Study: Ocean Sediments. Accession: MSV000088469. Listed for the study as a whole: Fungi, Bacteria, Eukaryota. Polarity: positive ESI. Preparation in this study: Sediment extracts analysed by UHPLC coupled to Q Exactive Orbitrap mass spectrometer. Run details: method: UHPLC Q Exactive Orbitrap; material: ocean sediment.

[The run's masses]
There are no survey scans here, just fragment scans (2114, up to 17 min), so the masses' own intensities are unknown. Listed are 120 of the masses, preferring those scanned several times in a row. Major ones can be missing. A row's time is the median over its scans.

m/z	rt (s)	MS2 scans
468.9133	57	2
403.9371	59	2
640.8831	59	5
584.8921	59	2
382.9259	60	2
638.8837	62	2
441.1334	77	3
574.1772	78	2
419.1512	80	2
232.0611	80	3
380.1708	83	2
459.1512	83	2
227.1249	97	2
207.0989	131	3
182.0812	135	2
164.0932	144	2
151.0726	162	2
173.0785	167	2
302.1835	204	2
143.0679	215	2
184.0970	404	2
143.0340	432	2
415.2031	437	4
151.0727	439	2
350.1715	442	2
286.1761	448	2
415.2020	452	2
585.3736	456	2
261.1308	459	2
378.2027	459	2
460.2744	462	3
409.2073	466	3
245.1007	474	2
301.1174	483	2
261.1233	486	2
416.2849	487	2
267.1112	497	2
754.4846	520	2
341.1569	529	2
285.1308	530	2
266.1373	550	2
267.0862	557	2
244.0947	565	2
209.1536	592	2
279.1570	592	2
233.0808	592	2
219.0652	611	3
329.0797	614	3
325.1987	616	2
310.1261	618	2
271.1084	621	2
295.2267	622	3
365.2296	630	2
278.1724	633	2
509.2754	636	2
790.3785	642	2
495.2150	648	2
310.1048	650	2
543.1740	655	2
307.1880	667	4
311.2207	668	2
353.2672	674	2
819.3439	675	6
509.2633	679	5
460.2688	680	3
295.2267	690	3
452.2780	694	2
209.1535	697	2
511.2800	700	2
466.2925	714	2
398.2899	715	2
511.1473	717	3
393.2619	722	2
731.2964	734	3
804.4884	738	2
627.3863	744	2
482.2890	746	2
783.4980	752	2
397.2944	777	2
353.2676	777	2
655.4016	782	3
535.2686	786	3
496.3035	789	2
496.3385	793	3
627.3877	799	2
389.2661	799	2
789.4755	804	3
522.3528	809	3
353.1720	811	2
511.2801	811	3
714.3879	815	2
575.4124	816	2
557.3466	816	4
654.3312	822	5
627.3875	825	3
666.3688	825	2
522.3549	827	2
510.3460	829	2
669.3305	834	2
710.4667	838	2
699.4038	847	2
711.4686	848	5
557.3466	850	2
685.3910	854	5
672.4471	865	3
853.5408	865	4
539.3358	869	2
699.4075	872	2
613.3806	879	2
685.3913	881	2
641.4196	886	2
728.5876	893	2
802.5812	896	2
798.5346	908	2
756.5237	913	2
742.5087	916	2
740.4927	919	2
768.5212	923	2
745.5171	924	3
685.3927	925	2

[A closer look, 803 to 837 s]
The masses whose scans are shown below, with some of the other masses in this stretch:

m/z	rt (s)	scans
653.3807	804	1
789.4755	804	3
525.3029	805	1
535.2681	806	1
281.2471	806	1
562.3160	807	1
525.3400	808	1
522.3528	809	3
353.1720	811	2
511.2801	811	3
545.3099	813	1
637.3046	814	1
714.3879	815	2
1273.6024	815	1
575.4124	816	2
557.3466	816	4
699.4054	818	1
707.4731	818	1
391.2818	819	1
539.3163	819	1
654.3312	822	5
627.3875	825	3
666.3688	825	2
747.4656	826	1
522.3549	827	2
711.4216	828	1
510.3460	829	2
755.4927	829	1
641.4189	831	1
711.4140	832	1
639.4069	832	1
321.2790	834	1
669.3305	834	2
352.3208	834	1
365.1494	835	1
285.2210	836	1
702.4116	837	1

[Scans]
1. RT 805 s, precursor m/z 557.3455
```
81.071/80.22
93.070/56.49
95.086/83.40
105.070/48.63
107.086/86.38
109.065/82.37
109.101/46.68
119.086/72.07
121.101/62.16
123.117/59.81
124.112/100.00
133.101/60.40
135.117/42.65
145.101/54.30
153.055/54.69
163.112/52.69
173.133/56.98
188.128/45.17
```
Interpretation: Ion C33H49O7+, likely [M+H]+ of C33H48O7; structure open.
Annotated peaks: 81.071 C6H9+ | 93.070 C7H9+ | 95.086 C7H11+ | 105.070 C8H9+ | 107.086 C8H11+ | 109.065 C7H9O+ | 109.101 C8H13+ | 119.086 C9H11+ | 121.101 C9H13+ | 123.117 C9H15+ | 133.101 C10H13+ | 135.117 C10H15+ | 145.101 C11H13+ | 153.055 C8H9O3+ | 163.112 C11H15O+ | 173.133 C13H17+
Possible structures for C33H48O7 [M+H]+ (probability): Kazusamycin, CCC(C=CC1OC(=O)C=CC1C)=CC(C)CC=CC(C)=CC(CO)C(=O)C(C)C(O)C(C)CC(C)=CC(=O)O, p=0.12 | none of these, p=0.88

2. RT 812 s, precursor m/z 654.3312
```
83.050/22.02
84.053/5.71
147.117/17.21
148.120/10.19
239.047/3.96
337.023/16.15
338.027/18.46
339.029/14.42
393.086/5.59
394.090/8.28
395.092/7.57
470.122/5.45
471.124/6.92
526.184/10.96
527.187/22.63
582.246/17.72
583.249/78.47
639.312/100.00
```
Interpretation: Best ion formula, uncertain: C33H54NO8P2+. A better scan would help confirm this.
Annotated peaks: 83.050 C5H7O+ | 147.117 C11H15+ | 337.023 C11H15O8P2+ | 338.027 C18H12O3P2+• | 393.086 C15H23O8P2+ | 583.249 C28H43NO8P2+• | 639.312 C32H51NO8P2+•

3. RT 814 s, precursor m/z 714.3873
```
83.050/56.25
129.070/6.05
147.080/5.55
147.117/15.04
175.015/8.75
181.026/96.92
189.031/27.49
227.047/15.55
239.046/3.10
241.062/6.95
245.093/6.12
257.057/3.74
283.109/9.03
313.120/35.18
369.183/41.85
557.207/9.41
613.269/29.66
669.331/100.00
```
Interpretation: Precursor loses C2H7N to 669.331. By mass alone: 147.117 C11H15+, 129.070 C10H9+, 83.050 C5H7O+.

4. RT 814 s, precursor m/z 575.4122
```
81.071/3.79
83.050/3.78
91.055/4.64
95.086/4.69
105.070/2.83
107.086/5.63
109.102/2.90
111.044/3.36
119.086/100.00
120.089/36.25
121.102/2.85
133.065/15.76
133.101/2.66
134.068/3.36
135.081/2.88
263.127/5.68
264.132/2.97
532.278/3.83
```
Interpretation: By mass alone: 119.086 C9H11+, 107.086 C8H11+.

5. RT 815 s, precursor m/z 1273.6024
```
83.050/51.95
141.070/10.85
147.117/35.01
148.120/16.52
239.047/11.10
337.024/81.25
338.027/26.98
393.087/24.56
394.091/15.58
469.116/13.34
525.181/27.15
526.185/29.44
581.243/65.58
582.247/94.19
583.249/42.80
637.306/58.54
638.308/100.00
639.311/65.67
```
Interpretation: Possibly a dimer of the ion at 637.306. By mass alone: 147.117 C11H15+, 141.070 C11H9+, 83.050 C5H7O+.

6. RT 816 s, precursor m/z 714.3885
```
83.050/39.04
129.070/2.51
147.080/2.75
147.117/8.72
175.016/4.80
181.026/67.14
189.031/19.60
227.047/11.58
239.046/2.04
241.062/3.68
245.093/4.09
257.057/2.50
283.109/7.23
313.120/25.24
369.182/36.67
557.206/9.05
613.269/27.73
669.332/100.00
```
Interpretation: Precursor loses C2H7N to 669.332. By mass alone: 147.117 C11H15+, 83.050 C5H7O+.

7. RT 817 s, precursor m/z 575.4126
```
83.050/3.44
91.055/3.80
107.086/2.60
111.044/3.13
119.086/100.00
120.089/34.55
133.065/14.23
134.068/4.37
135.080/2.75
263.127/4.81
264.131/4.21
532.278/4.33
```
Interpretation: By mass alone: 119.086 C9H11+.

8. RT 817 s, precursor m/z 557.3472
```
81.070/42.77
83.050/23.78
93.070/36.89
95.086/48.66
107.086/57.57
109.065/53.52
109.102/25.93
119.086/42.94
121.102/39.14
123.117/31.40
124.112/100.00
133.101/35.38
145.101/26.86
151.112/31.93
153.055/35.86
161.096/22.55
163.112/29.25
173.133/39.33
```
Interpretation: Ion C33H49O7+, likely [M+H]+ of C33H48O7; structure open.
Annotated peaks: 81.070 C6H9+ | 83.050 C5H7O+ | 93.070 C7H9+ | 95.086 C7H11+ | 107.086 C8H11+ | 109.065 C7H9O+ | 109.102 C8H13+ | 119.086 C9H11+ | 121.102 C9H13+ | 123.117 C9H15+ | 133.101 C10H13+ | 145.101 C11H13+ | 151.112 C10H15O+ | 153.055 C8H9O3+ | 161.096 C11H13O+ | 163.112 C11H15O+ | 173.133 C13H17+
Possible structures for C33H48O7 [M+H]+ (probability): Kazusamycin, CCC(C=CC1OC(=O)C=CC1C)=CC(C)CC=CC(C)=CC(CO)C(=O)C(C)C(O)C(C)CC(C)=CC(=O)O, p=0.12 | none of these, p=0.88

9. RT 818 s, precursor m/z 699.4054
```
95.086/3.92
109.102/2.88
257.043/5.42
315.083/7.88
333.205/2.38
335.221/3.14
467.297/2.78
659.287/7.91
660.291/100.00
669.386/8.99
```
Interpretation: Best ion formula, uncertain: C38H60NaO10+. A better scan would help confirm this. Some main peaks are unassigned, so the spectrum may be mixed.

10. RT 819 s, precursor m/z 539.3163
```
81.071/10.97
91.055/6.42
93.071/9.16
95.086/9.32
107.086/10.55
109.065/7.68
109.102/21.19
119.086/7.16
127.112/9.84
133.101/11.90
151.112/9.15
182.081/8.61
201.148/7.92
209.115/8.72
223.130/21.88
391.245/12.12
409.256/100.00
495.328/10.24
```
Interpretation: Precursor loses CO2 to 495.328. By mass alone: 151.112 C10H15O+, 133.101 C10H13+, 127.112 C8H15O+, 119.086 C9H11+, 109.102 C8H13+, 109.065 C7H9O+, 107.086 C8H11+, 95.086 C7H11+, 93.071 C7H9+, 91.055 C7H7+, 81.071 C6H9+.

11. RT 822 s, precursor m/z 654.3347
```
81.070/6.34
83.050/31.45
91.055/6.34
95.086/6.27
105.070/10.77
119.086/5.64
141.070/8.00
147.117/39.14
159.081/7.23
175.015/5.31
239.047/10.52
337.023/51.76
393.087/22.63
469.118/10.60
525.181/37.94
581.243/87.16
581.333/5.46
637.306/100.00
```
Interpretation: Best ion formula, uncertain: C33H54NO8P2+.
Annotated peaks: 81.070 C6H9+ | 83.050 C5H7O+ | 91.055 C7H7+ | 95.086 C7H11+ | 105.070 C8H9+ | 119.086 C9H11+ | 141.070 C11H9+ | 147.117 C11H15+ | 159.081 C11H11O+ | 175.015 C6H8O4P+ | 239.047 C11H12O4P+ | 337.023 C11H15O8P2+ | 393.087 C15H23O8P2+ | 469.118 C21H27O8P2+ (loss of C12H27N) | 525.181 C25H35O8P2+ (loss of C8H19N) | 581.243 C29H43O8P2+ (loss of C4H11N) | 637.306 C33H51O8P2+ (loss of NH3)

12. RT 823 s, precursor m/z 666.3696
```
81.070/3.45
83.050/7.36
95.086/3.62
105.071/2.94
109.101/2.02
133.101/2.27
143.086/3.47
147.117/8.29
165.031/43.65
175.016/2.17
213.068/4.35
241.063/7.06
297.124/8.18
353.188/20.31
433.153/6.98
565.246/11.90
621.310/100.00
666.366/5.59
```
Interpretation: By mass alone: 147.117 C11H15+, 83.050 C5H7O+.

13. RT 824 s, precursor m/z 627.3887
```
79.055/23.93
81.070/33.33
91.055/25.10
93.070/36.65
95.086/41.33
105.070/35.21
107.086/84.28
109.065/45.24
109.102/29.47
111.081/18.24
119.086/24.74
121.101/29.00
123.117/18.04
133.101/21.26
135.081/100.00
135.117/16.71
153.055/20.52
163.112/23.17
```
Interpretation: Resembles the [M+H]+ spectrum of carbenoxolone (CC1(C(=O)O)CCC2(C)CCC3(C)C(=CC(=O)C4C5(C)CCC(OC(=O)CCC(=O)O)C(C)(C)C5CCC43C)C2C1, m/z 571.3629); the precursor differs by +C3H4O. Likely C37H54O8, observed as [M+H]+. The scaffold is a hypothesis.
Annotated peaks: 79.055 C6H7+ | 81.070 C6H9+ | 91.055 C7H7+ | 93.070 C7H9+ | 95.086 C7H11+ | 105.070 C8H9+ | 107.086 C8H11+ | 109.065 C7H9O+ | 109.102 C8H13+ | 111.081 C7H11O+ | 119.086 C9H11+ | 121.101 C9H13+ | 123.117 C9H15+ | 133.101 C10H13+ | 135.081 C9H11O+ | 135.117 C10H15+ | 163.112 C11H15O+

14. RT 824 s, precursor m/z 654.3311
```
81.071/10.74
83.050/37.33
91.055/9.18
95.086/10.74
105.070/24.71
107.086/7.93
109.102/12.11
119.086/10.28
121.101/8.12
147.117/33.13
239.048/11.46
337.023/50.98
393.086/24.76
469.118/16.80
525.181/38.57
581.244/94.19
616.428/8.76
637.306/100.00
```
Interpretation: Tentatively CC(C)(C)c1ccc(OP2(=O)OCC3(CO2)COP(=O)(Oc2ccc(C(C)(C)C)cc2C(C)(C)C)OC3)c(C(C)(C)C)c1 (C33H50O8P2, [M+NH4]+).
Annotated peaks: 81.071 C6H9+ | 83.050 C5H7O+ | 91.055 C7H7+ | 95.086 C7H11+ | 105.070 C8H9+ | 107.086 C8H11+ | 109.102 C8H13+ | 119.086 C9H11+ | 121.101 C9H13+ | 147.117 C11H15+ | 239.048 C11H12O4P+ | 337.023 C11H15O8P2+ | 469.118 C21H27O8P2+ (loss of C12H27N) | 525.181 C25H35O8P2+ (loss of C8H19N) | 581.244 C29H43O8P2+ (loss of C4H11N) | 637.306 C33H51O8P2+ (loss of NH3)
Possible structures for C33H50O8P2 [M+NH4]+ (probability): CC(C)(C)c1ccc(OP2(=O)OCC3(CO2)COP(=O)(Oc2ccc(C(C)(C)C)cc2C(C)(C)C)OC3)c(C(C)(C)C)c1, p=0.62 | none of these, p=0.38

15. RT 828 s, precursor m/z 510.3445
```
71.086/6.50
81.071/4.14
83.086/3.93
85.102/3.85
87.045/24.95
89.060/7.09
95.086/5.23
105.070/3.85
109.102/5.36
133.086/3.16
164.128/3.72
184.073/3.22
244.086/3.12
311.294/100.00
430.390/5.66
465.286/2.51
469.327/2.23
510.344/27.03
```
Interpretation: By mass alone: 109.102 C8H13+, 95.086 C7H11+, 89.060 C4H9O2+, 87.045 C4H7O2+, 71.086 C5H11+.

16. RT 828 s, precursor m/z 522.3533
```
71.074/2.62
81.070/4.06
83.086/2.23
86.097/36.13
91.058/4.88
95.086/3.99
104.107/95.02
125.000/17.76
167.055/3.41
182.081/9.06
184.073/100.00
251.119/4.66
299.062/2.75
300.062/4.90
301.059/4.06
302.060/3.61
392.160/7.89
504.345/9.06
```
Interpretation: LPC 18:1, C26H52NO7P, [M+H]+; lysophosphatidylcholine by its class-specific fragments.
Annotated peaks: 81.070 C6H9+ | 86.097 C5H12N+ | 104.107 C5H14NO+ | 125.000 C2H6O4P+ | 182.081 C9H12NO3+ | 184.073 C5H15NO4P+ | 504.345 C26H51NO6P+ (loss of H2O)

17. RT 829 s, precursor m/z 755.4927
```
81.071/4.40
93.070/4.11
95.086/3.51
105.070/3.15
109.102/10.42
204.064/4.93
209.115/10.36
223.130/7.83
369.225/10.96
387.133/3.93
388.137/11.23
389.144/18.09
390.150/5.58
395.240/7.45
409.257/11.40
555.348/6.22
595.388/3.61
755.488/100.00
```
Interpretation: By mass alone: 109.102 C8H13+, 105.070 C8H9+, 95.086 C7H11+, 93.070 C7H9+, 81.071 C6H9+.

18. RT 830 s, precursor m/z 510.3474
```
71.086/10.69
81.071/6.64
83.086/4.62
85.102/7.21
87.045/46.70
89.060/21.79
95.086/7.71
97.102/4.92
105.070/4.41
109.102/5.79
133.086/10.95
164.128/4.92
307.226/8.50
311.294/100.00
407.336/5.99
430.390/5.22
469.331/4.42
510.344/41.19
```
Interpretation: By mass alone: 133.086 C6H13O3+, 109.102 C8H13+, 95.086 C7H11+, 89.060 C4H9O2+, 87.045 C4H7O2+, 85.102 C6H13+, 81.071 C6H9+. Often a marker: 89.060 (polyethylene glycol unit); isomers are possible. Formula candidates: C25H54NO5P2+ 0.21.

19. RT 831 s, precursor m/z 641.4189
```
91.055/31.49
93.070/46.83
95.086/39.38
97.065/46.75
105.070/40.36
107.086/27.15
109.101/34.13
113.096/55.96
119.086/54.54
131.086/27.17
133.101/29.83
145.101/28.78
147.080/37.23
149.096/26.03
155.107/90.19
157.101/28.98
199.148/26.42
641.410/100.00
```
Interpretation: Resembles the [M+H]+ spectrum of Fucoxanthin (CC(=O)OC1CC(C)(C)C(=C=CC(C)=CC=CC(C)=CC=CC=C(C)C=CC=C(C)C(=O)CC23OC2(C)CC(O)CC3(C)C)C(C)(O)C1, m/z 659.4306); the precursor differs by -H2O. Ion formula C42H57O5+. The formula is firmer than the structure.
Annotated peaks: 91.055 C7H7+ | 93.070 C7H9+ | 95.086 C7H11+ | 105.070 C8H9+ | 107.086 C8H11+ | 109.101 C8H13+ | 119.086 C9H11+ | 131.086 C10H11+ | 133.101 C10H13+ | 145.101 C11H13+ | 147.080 C10H11O+ | 149.096 C10H13O+ | 157.101 C12H13+

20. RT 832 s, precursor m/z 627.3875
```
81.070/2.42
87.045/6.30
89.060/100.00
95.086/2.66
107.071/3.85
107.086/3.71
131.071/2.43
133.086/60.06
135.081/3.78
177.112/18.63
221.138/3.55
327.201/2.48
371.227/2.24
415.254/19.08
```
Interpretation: By mass alone: 133.086 C6H13O3+, 89.060 C4H9O2+, 87.045 C4H7O2+. Often a marker: 133.086 (polyethylene glycol unit), 89.060 (polyethylene glycol unit); isomers are possible. Formula candidates: C30H60O11P+ 0.22.

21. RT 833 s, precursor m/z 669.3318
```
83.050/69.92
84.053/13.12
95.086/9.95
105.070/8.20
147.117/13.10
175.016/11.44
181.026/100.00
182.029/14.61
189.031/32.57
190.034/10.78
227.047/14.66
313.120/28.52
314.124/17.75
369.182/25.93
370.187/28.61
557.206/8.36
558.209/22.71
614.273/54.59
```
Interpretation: By mass alone: 147.117 C11H15+, 105.070 C8H9+, 95.086 C7H11+, 83.050 C5H7O+.

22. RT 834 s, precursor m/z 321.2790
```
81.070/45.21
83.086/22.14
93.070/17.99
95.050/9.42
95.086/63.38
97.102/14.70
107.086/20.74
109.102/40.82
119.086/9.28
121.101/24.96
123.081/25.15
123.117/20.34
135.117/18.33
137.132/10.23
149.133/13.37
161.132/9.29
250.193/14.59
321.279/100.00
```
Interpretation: Ion C21H37O2+, likely [M+H]+ of C21H36O2; structure open.
Annotated peaks: 81.070 C6H9+ | 83.086 C6H11+ | 93.070 C7H9+ | 95.050 C6H7O+ | 95.086 C7H11+ | 97.102 C7H13+ | 107.086 C8H11+ | 109.102 C8H13+ | 119.086 C9H11+ | 121.101 C9H13+ | 123.081 C8H11O+ (loss of C13H26O) | 123.117 C9H15+ (loss of C12H22O2) | 135.117 C10H15+ (loss of C11H22O2) | 137.132 C10H17+ (loss of C11H20O2) | 149.133 C11H17+ (loss of C10H20O2) | 161.132 C12H17+ (loss of C9H20O2) | 250.193 C16H26O2+• | 321.279 precursor

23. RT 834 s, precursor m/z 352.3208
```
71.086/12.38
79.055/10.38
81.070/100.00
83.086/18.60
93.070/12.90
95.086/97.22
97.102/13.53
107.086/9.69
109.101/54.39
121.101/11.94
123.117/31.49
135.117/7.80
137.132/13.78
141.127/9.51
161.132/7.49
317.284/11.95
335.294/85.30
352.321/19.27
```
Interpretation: Tentatively the lipid FA 22:3 (C22H38O2, [M+NH4]+).
Annotated peaks: 71.086 C5H11+ | 79.055 C6H7+ | 81.070 C6H9+ | 83.086 C6H11+ | 93.070 C7H9+ | 95.086 C7H11+ | 97.102 C7H13+ | 107.086 C8H11+ | 109.101 C8H13+ | 121.101 C9H13+ | 123.117 C9H15+ | 135.117 C10H15+ | 137.132 C10H17+ | 141.127 C9H17O+ | 161.132 C12H17+ | 317.284 C22H37O+ (loss of H2O + NH3) | 335.294 C22H39O2+ (loss of NH3) | 352.321 precursor

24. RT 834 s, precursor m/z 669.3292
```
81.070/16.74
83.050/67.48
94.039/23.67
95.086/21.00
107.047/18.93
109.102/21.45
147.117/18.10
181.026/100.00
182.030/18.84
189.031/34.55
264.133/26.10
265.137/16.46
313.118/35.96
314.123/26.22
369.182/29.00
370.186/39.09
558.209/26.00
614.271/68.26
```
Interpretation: By mass alone: 147.117 C11H15+, 109.102 C8H13+, 95.086 C7H11+, 83.050 C5H7O+, 81.070 C6H9+.

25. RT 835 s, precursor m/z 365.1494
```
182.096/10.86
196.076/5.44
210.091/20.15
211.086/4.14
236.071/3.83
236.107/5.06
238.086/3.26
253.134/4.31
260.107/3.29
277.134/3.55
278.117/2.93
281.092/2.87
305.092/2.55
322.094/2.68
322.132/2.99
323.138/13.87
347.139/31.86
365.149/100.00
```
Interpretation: Ion C21H21N2O4+, likely [M+H]+ of C21H20N2O4; structure open.
Annotated peaks: 182.096 C13H12N+ (loss of C8H9NO4) | 196.076 C13H10NO+ (loss of C8H11NO3) | 210.091 C14H12NO+ (loss of C7H9NO3) | 211.086 C13H11N2O+ (loss of C8H10O3) | 236.071 C15H10NO2+ (loss of C6H11NO2) | 236.107 C16H14NO+ (loss of C5H7NO3) | 238.086 C15H12NO2+ (loss of C6H9NO2) | 253.134 C16H17N2O+ (loss of C5H4O3) | 260.107 C18H14NO+ (loss of C3H7NO3) | 277.134 C18H17N2O+ (loss of C3H4O3) | 281.092 C16H13N2O3+ (loss of C5H8O) | 305.092 C18H13N2O3+ (loss of C3H8O) | 347.139 C21H19N2O3+ (loss of H2O) | 365.149 precursor

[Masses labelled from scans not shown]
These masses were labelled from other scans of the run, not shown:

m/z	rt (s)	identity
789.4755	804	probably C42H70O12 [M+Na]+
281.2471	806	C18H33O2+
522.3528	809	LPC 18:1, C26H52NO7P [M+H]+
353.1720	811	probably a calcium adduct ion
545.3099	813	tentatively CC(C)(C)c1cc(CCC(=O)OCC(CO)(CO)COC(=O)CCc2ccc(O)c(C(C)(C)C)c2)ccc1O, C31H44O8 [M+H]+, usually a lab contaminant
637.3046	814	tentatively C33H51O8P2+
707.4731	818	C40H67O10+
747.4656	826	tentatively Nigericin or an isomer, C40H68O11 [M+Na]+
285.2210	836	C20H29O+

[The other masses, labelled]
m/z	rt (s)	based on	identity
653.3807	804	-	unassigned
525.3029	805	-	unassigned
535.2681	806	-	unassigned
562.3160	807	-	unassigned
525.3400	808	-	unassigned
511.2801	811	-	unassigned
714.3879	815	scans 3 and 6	unassigned
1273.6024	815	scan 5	unassigned
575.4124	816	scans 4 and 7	unassigned
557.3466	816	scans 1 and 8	probably C33H48O7 [M+H]+
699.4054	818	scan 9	tentatively C38H60NaO10+ (the spectrum may be mixed)
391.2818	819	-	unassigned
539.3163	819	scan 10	unassigned
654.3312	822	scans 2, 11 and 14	tentatively CC(C)(C)c1ccc(OP2(=O)OCC3(CO2)COP(=O)(Oc2ccc(C(C)(C)C)cc2C(C)(C)C)OC3)c(C(C)(C)C)c1, C33H50O8P2 [M+NH4]+, usually a lab contaminant
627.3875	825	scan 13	probably C37H54O8 [M+H]+
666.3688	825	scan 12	unassigned
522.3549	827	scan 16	LPC 18:1, C26H52NO7P [M+H]+
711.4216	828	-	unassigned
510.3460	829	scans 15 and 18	unassigned
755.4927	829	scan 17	unassigned
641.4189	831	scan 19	C42H57O5+
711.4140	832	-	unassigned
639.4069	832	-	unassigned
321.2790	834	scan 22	probably C21H36O2 [M+H]+
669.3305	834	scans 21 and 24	unassigned
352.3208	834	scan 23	tentatively FA 22:3, C22H38O2 [M+NH4]+
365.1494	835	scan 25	probably C21H20N2O4 [M+H]+
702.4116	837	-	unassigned